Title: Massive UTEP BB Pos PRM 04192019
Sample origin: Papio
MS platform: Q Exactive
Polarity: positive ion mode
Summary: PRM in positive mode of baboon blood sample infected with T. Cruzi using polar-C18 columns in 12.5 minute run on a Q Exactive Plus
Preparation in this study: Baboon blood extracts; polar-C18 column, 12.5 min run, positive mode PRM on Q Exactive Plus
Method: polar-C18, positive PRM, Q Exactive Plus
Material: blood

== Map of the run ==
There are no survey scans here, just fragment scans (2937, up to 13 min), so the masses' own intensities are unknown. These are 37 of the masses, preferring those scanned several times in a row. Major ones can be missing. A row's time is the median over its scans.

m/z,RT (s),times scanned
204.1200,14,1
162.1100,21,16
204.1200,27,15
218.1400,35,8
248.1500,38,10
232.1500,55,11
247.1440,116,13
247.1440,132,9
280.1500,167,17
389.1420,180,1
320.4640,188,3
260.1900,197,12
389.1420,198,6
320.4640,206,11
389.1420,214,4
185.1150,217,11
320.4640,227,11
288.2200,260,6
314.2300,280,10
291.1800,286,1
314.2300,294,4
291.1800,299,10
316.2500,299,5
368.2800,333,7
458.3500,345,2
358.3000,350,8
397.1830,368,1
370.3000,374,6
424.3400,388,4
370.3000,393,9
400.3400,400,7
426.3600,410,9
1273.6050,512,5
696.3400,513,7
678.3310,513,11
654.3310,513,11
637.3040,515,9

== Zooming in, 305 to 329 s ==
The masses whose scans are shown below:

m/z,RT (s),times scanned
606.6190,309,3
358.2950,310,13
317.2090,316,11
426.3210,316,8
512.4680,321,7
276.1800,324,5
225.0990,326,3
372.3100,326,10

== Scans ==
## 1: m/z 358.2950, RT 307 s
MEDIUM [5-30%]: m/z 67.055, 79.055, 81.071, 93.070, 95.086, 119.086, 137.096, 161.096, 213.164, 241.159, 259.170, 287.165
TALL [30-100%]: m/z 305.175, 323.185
Tentative composition C20H40NO4+. A better scan would help confirm this. Much of the strong signal is not assigned to this ion.

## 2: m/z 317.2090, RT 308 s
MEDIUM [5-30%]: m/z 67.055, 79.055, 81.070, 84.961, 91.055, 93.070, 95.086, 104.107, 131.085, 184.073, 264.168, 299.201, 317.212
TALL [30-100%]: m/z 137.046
The ion is C20H29O3+. A better scan would help confirm this. Much of the strong signal is not assigned to this ion.

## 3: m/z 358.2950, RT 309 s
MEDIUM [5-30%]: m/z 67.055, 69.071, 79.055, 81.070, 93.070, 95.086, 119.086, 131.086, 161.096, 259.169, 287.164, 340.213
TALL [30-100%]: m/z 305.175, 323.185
Tentative composition C20H40NO4+. A better scan would help confirm this. Much of the strong signal is not assigned to this ion.

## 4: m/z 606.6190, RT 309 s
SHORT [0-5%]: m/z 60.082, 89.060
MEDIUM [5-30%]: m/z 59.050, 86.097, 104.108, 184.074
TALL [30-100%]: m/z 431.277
Fragments with one fitting formula: 104.108 C5H14NO+, 86.097 C5H12N+, 59.050 C3H7O+. No formula scored well. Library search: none.

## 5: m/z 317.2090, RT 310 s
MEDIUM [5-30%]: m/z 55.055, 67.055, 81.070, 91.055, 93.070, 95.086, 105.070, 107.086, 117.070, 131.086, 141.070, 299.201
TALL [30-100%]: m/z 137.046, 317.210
The ion is C20H29O3+. A better scan would help confirm this.
Chance of each structure: Prostaglandin J2, CCCCCC(O)C=CC1C(=O)C=CC1CC=CCCCC(=O)O as [M+H-H2O]+: 0.13; CCCCCC=CC=C1C(=O)CC(O)C1CC=CCCCC(=O)O as [M+H-H2O]+: 0.07; Prostaglandin E2, CCCCCC(O)C=CC1C(O)CC(=O)C1CC=CCCCC(=O)O as [M+H-2H2O]+: 0.06; 8-deoxy-J2-IsoP, CCCCCC1C(=O)C=CC1=CC=CCC=CCCCC(=O)O as [M+H]+: 0.03; not listed: 0.71
Assigned peaks: 55.055: C4H7+; 67.055: C5H7+; 81.070: C6H9+; 91.055: C7H7+; 93.070: C7H9+; 95.086: C7H11+; 105.070: C8H9+; 107.086: C8H11+; 117.070: C9H9+; 131.086: C10H11+; 141.070: C11H9+; 299.201: C20H27O2+ (H2O lost); 317.210: C20H29O3+ (precursor)

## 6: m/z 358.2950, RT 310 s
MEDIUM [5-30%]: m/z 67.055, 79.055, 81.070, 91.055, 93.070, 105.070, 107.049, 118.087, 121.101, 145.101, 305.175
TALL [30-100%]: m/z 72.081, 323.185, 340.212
Tentative composition C20H40NO4+. A better scan would help confirm this.
Assigned peaks: 67.055: C5H7+; 72.081: C4H10N+; 79.055: C6H7+; 81.070: C6H9+; 91.055: C7H7+; 93.070: C7H9+; 105.070: C8H9+; 107.049: C7H7O+; 118.087: C5H12NO2+; 121.101: C9H13+; 145.101: C11H13+

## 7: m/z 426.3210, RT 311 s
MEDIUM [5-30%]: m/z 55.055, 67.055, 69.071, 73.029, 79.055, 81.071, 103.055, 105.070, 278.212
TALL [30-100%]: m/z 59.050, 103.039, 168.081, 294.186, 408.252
The ion is C24H44NO5+. Likely class: Steroids and steroid derivatives. A better scan would help confirm this.
Assigned peaks: 55.055: C4H7+; 59.050: C3H7O+; 67.055: C5H7+; 69.071: C5H9+; 73.029: C3H5O2+; 79.055: C6H7+; 81.071: C6H9+; 103.039: C4H7O3+; 103.055: C8H7+; 105.070: C8H9+; 168.081: C12H10N+; 278.212: C17H28NO2+

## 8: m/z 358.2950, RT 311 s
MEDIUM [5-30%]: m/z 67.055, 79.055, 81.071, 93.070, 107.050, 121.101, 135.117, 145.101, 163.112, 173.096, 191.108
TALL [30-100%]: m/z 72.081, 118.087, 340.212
The ion is C20H40NO4+. A better scan would help confirm this.
Assigned peaks: 67.055: C5H7+; 72.081: C4H10N+; 79.055: C6H7+; 81.071: C6H9+; 93.070: C7H9+; 107.050: C7H7O+; 118.087: C5H12NO2+; 121.101: C9H13+; 135.117: C10H15+; 145.101: C11H13+; 163.112: C11H15O+; 173.096: C12H13O+; 191.108: C12H15O2+

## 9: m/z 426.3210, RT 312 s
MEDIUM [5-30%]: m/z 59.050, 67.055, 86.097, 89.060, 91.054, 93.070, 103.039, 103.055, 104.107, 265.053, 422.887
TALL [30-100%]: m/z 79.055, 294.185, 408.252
The ion is C24H44NO5+. Likely class: Steroids and steroid derivatives. A better scan would help confirm this.
Assigned peaks: 59.050: C3H7O+; 67.055: C5H7+; 79.055: C6H7+; 91.054: C7H7+; 93.070: C7H9+; 103.039: C4H7O3+; 103.055: C8H7+

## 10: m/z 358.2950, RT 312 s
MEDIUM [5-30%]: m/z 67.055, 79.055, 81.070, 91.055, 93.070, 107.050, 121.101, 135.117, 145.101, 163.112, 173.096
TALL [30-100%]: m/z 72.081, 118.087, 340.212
The ion is C20H40NO4+. A better scan would help confirm this.
Assigned peaks: 67.055: C5H7+; 72.081: C4H10N+; 79.055: C6H7+; 81.070: C6H9+; 91.055: C7H7+; 93.070: C7H9+; 107.050: C7H7O+; 118.087: C5H12NO2+; 121.101: C9H13+; 135.117: C10H15+; 145.101: C11H13+; 163.112: C11H15O+; 173.096: C12H13O+

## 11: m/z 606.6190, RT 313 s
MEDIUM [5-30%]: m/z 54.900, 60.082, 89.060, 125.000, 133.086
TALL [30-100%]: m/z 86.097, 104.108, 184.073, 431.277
Fragments with one fitting formula: 104.108 C5H14NO+, 89.060 C4H9O2+, 86.097 C5H12N+, 60.082 C3H10N+. No formula scored well. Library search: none.

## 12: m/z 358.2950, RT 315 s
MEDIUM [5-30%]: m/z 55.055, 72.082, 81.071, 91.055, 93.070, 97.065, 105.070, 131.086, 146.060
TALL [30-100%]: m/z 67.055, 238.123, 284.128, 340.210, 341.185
The ion is C20H40NO4+. A better scan would help confirm this. Much of the strong signal is not assigned to this ion.

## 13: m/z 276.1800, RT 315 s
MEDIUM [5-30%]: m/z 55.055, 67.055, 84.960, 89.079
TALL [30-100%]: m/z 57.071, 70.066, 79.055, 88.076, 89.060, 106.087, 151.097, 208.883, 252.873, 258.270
C13H26NO5+; most likely C13H25NO5 as [M+H]+. No structure assigned. A better scan would help confirm this.
Assigned peaks: 55.055: C4H7+; 57.071: C4H9+; 67.055: C5H7+; 70.066: C4H8N+; 79.055: C6H7+; 88.076: C4H10NO+; 89.060: C4H9O2+; 106.087: C4H12NO2+; 151.097: C6H15O4+

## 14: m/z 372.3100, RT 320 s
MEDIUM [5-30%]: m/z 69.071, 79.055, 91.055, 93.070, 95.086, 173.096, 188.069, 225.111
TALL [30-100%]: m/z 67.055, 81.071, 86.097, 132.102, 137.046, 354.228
Tentative composition C21H42NO4+. A better scan would help confirm this.
Assigned peaks: 67.055: C5H7+; 69.071: C5H9+; 79.055: C6H7+; 81.071: C6H9+; 86.097: C5H12N+; 91.055: C7H7+; 93.070: C7H9+; 95.086: C7H11+; 132.102: C6H14NO2+; 173.096: C12H13O+

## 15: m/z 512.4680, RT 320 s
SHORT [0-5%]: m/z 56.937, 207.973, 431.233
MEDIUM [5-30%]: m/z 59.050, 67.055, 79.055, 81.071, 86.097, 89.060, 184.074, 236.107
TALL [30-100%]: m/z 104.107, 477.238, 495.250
Fragments with one fitting formula: 104.107 C5H14NO+, 89.060 C4H9O2+, 86.097 C5H12N+, 81.071 C6H9+, 79.055 C6H7+, 67.055 C5H7+, 59.050 C3H7O+. No formula scored well. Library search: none.

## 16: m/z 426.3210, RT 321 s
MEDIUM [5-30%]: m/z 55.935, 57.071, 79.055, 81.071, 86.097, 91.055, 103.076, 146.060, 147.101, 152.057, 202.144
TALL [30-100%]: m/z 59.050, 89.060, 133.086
Tentative composition C24H44NO5+.
Assigned peaks: 57.071: C4H9+; 59.050: C3H7O+; 79.055: C6H7+; 81.071: C6H9+; 86.097: C5H12N+; 91.055: C7H7+; 103.076: C5H11O2+; 146.060: C9H8NO+; 147.101: C7H15O3+; 152.057: C4H10NO5+; 202.144: C10H20NO3+

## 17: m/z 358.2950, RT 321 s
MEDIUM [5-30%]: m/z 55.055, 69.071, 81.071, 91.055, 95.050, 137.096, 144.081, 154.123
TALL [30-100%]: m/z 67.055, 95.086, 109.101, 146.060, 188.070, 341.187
Tentative composition C20H40NO4+. A better scan would help confirm this.
Assigned peaks: 55.055: C4H7+; 67.055: C5H7+; 69.071: C5H9+; 81.071: C6H9+; 91.055: C7H7+; 95.050: C6H7O+; 95.086: C7H11+; 109.101: C8H13+; 137.096: C9H13O+; 144.081: C10H10N+; 154.123: C9H16NO+

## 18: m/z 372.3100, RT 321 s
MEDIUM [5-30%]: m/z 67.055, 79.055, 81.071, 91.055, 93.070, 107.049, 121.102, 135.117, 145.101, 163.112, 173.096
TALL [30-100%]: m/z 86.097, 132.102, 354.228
Tentative composition C21H42NO4+. A better scan would help confirm this.
Assigned peaks: 67.055: C5H7+; 79.055: C6H7+; 81.071: C6H9+; 86.097: C5H12N+; 91.055: C7H7+; 93.070: C7H9+; 107.049: C7H7O+; 121.102: C9H13+; 132.102: C6H14NO2+; 135.117: C10H15+; 145.101: C11H13+; 163.112: C11H15O+; 173.096: C12H13O+

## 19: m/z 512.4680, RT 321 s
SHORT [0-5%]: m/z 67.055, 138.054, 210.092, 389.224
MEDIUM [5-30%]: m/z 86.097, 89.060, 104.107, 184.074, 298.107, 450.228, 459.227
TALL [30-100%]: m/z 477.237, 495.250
Fragments with one fitting formula: 104.107 C5H14NO+, 89.060 C4H9O2+, 86.097 C5H12N+. No formula scored well. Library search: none.

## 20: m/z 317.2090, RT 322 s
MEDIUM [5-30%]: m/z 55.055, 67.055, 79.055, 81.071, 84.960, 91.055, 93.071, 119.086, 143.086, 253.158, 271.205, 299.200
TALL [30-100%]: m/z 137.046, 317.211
The ion is C20H29O3+. A better scan would help confirm this.
Chance of each structure: 15-deoxy-PGJ2, CCCCCC=CC=C1C(=O)C=CC1CC=CCCCC(=O)O as [M+H]+: 0.08; CCC=CCC1C(=O)C=CC1CC=CCC=CCCCC(=O)O as [M+H]+: 0.04; Prostaglandin E2, CCCCCC(O)C=CC1C(O)CC(=O)C1CC=CCCCC(=O)O as [M+H-2H2O]+: 0.03; 8-J2-IsoP, CCCCCC1C(=O)C=CC1C=CC(O)CC=CCCCC(=O)O as [M+H-H2O]+: 0.03; not listed: 0.82
Assigned peaks: 55.055: C4H7+; 67.055: C5H7+; 79.055: C6H7+; 81.071: C6H9+; 91.055: C7H7+; 93.071: C7H9+; 119.086: C9H11+; 143.086: C11H11+; 253.158: C18H21O+; 271.205: C19H27O+ (CH2O2 lost); 299.200: C20H27O2+ (H2O lost); 317.211: C20H29O3+ (precursor)

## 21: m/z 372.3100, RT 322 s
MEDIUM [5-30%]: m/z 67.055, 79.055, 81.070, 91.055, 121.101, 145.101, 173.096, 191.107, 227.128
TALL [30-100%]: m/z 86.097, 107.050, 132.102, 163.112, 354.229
Tentative composition C21H42NO4+. A better scan would help confirm this.
Assigned peaks: 67.055: C5H7+; 79.055: C6H7+; 81.070: C6H9+; 86.097: C5H12N+; 91.055: C7H7+; 107.050: C7H7O+; 121.101: C9H13+; 132.102: C6H14NO2+; 145.101: C11H13+; 163.112: C11H15O+; 173.096: C12H13O+; 191.107: C12H15O2+

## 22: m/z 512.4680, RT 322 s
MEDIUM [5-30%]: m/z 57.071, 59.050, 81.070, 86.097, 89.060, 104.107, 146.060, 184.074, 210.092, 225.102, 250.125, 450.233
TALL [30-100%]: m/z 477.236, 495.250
Tentative composition C31H62NO4+. The call may need more than this one scan. Much of the strong signal is not assigned to this ion.

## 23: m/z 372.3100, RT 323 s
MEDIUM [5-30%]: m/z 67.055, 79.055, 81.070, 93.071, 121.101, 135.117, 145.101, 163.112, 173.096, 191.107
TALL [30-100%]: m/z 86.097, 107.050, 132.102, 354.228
Tentative composition C21H42NO4+. A better scan would help confirm this.
Assigned peaks: 67.055: C5H7+; 79.055: C6H7+; 81.070: C6H9+; 86.097: C5H12N+; 93.071: C7H9+; 107.050: C7H7O+; 121.101: C9H13+; 132.102: C6H14NO2+; 135.117: C10H15+; 145.101: C11H13+; 163.112: C11H15O+; 173.096: C12H13O+; 191.107: C12H15O2+

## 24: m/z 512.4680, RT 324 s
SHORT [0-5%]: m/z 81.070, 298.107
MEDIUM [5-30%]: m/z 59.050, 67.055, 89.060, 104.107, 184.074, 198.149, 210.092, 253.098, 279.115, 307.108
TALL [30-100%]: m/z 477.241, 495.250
Fragments with one fitting formula: 104.107 C5H14NO+, 89.060 C4H9O2+, 67.055 C5H7+, 59.050 C3H7O+. No formula scored well. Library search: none.

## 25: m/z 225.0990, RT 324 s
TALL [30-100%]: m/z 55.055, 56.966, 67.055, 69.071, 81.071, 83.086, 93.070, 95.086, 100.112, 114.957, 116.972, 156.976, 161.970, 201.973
Fragments with one fitting formula: 100.112 C6H14N+, 95.086 C7H11+, 93.070 C7H9+, 83.086 C6H11+, 81.071 C6H9+, 69.071 C5H9+, 67.055 C5H7+, 55.055 C4H7+. No formula scored well. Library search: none.

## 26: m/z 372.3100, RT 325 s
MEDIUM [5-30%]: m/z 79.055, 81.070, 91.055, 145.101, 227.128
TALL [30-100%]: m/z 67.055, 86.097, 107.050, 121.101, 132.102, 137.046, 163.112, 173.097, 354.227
Tentative composition C21H42NO4+. A better scan would help confirm this.
Assigned peaks: 67.055: C5H7+; 79.055: C6H7+; 81.070: C6H9+; 86.097: C5H12N+; 91.055: C7H7+; 107.050: C7H7O+; 121.101: C9H13+; 132.102: C6H14NO2+; 145.101: C11H13+; 163.112: C11H15O+; 173.097: C12H13O+

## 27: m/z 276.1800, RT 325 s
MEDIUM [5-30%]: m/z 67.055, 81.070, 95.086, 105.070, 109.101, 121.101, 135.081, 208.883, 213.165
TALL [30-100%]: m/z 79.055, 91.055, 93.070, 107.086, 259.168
Tentative composition C13H26NO5+.
Assigned peaks: 67.055: C5H7+; 79.055: C6H7+; 81.070: C6H9+; 91.055: C7H7+; 93.070: C7H9+; 95.086: C7H11+; 105.070: C8H9+; 107.086: C8H11+; 109.101: C8H13+; 121.101: C9H13+; 135.081: C9H11O+

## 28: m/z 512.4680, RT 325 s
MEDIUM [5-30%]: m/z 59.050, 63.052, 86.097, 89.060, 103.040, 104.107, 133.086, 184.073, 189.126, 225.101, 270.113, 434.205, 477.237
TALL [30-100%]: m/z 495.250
Fragments with one fitting formula: 104.107 C5H14NO+, 89.060 C4H9O2+, 86.097 C5H12N+, 59.050 C3H7O+. No formula scored well. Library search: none.

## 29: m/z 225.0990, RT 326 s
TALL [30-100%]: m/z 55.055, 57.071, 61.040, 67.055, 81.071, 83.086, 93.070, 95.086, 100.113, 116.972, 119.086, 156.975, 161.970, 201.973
Fragments with one fitting formula: 119.086 C9H11+, 100.113 C6H14N+, 95.086 C7H11+, 93.070 C7H9+, 83.086 C6H11+, 81.071 C6H9+, 67.055 C5H7+, 57.071 C4H9+, 55.055 C4H7+. No formula scored well. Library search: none.

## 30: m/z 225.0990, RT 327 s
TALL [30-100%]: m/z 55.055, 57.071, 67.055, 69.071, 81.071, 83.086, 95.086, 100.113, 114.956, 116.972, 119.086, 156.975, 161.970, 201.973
Fragments with one fitting formula: 119.086 C9H11+, 100.113 C6H14N+, 95.086 C7H11+, 83.086 C6H11+, 81.071 C6H9+, 69.071 C5H9+, 67.055 C5H7+, 57.071 C4H9+, 55.055 C4H7+. No formula scored well. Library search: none.

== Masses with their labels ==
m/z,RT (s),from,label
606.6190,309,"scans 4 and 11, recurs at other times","unassigned (perhaps background, or a peak's tail)"
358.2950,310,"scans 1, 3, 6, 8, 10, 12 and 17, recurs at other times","tentatively C20H40NO4+ (the spectrum may be mixed) (perhaps background, or a peak's tail)"
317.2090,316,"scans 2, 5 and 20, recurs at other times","probably C20H29O3+ (the spectrum may be mixed) (perhaps background, or a peak's tail)"
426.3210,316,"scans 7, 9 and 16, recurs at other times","probably C24H44NO5+ (perhaps background, or a peak's tail)"
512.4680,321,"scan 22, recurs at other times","tentatively C31H62NO4+ (the spectrum may be mixed) (perhaps background, or a peak's tail)"
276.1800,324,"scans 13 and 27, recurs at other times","probably C13H25NO5 [M+H]+ (perhaps background, or a peak's tail)"
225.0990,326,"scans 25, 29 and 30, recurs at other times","unassigned (perhaps background, or a peak's tail)"
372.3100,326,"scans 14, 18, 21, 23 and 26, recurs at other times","tentatively C21H42NO4+ (perhaps background, or a peak's tail)"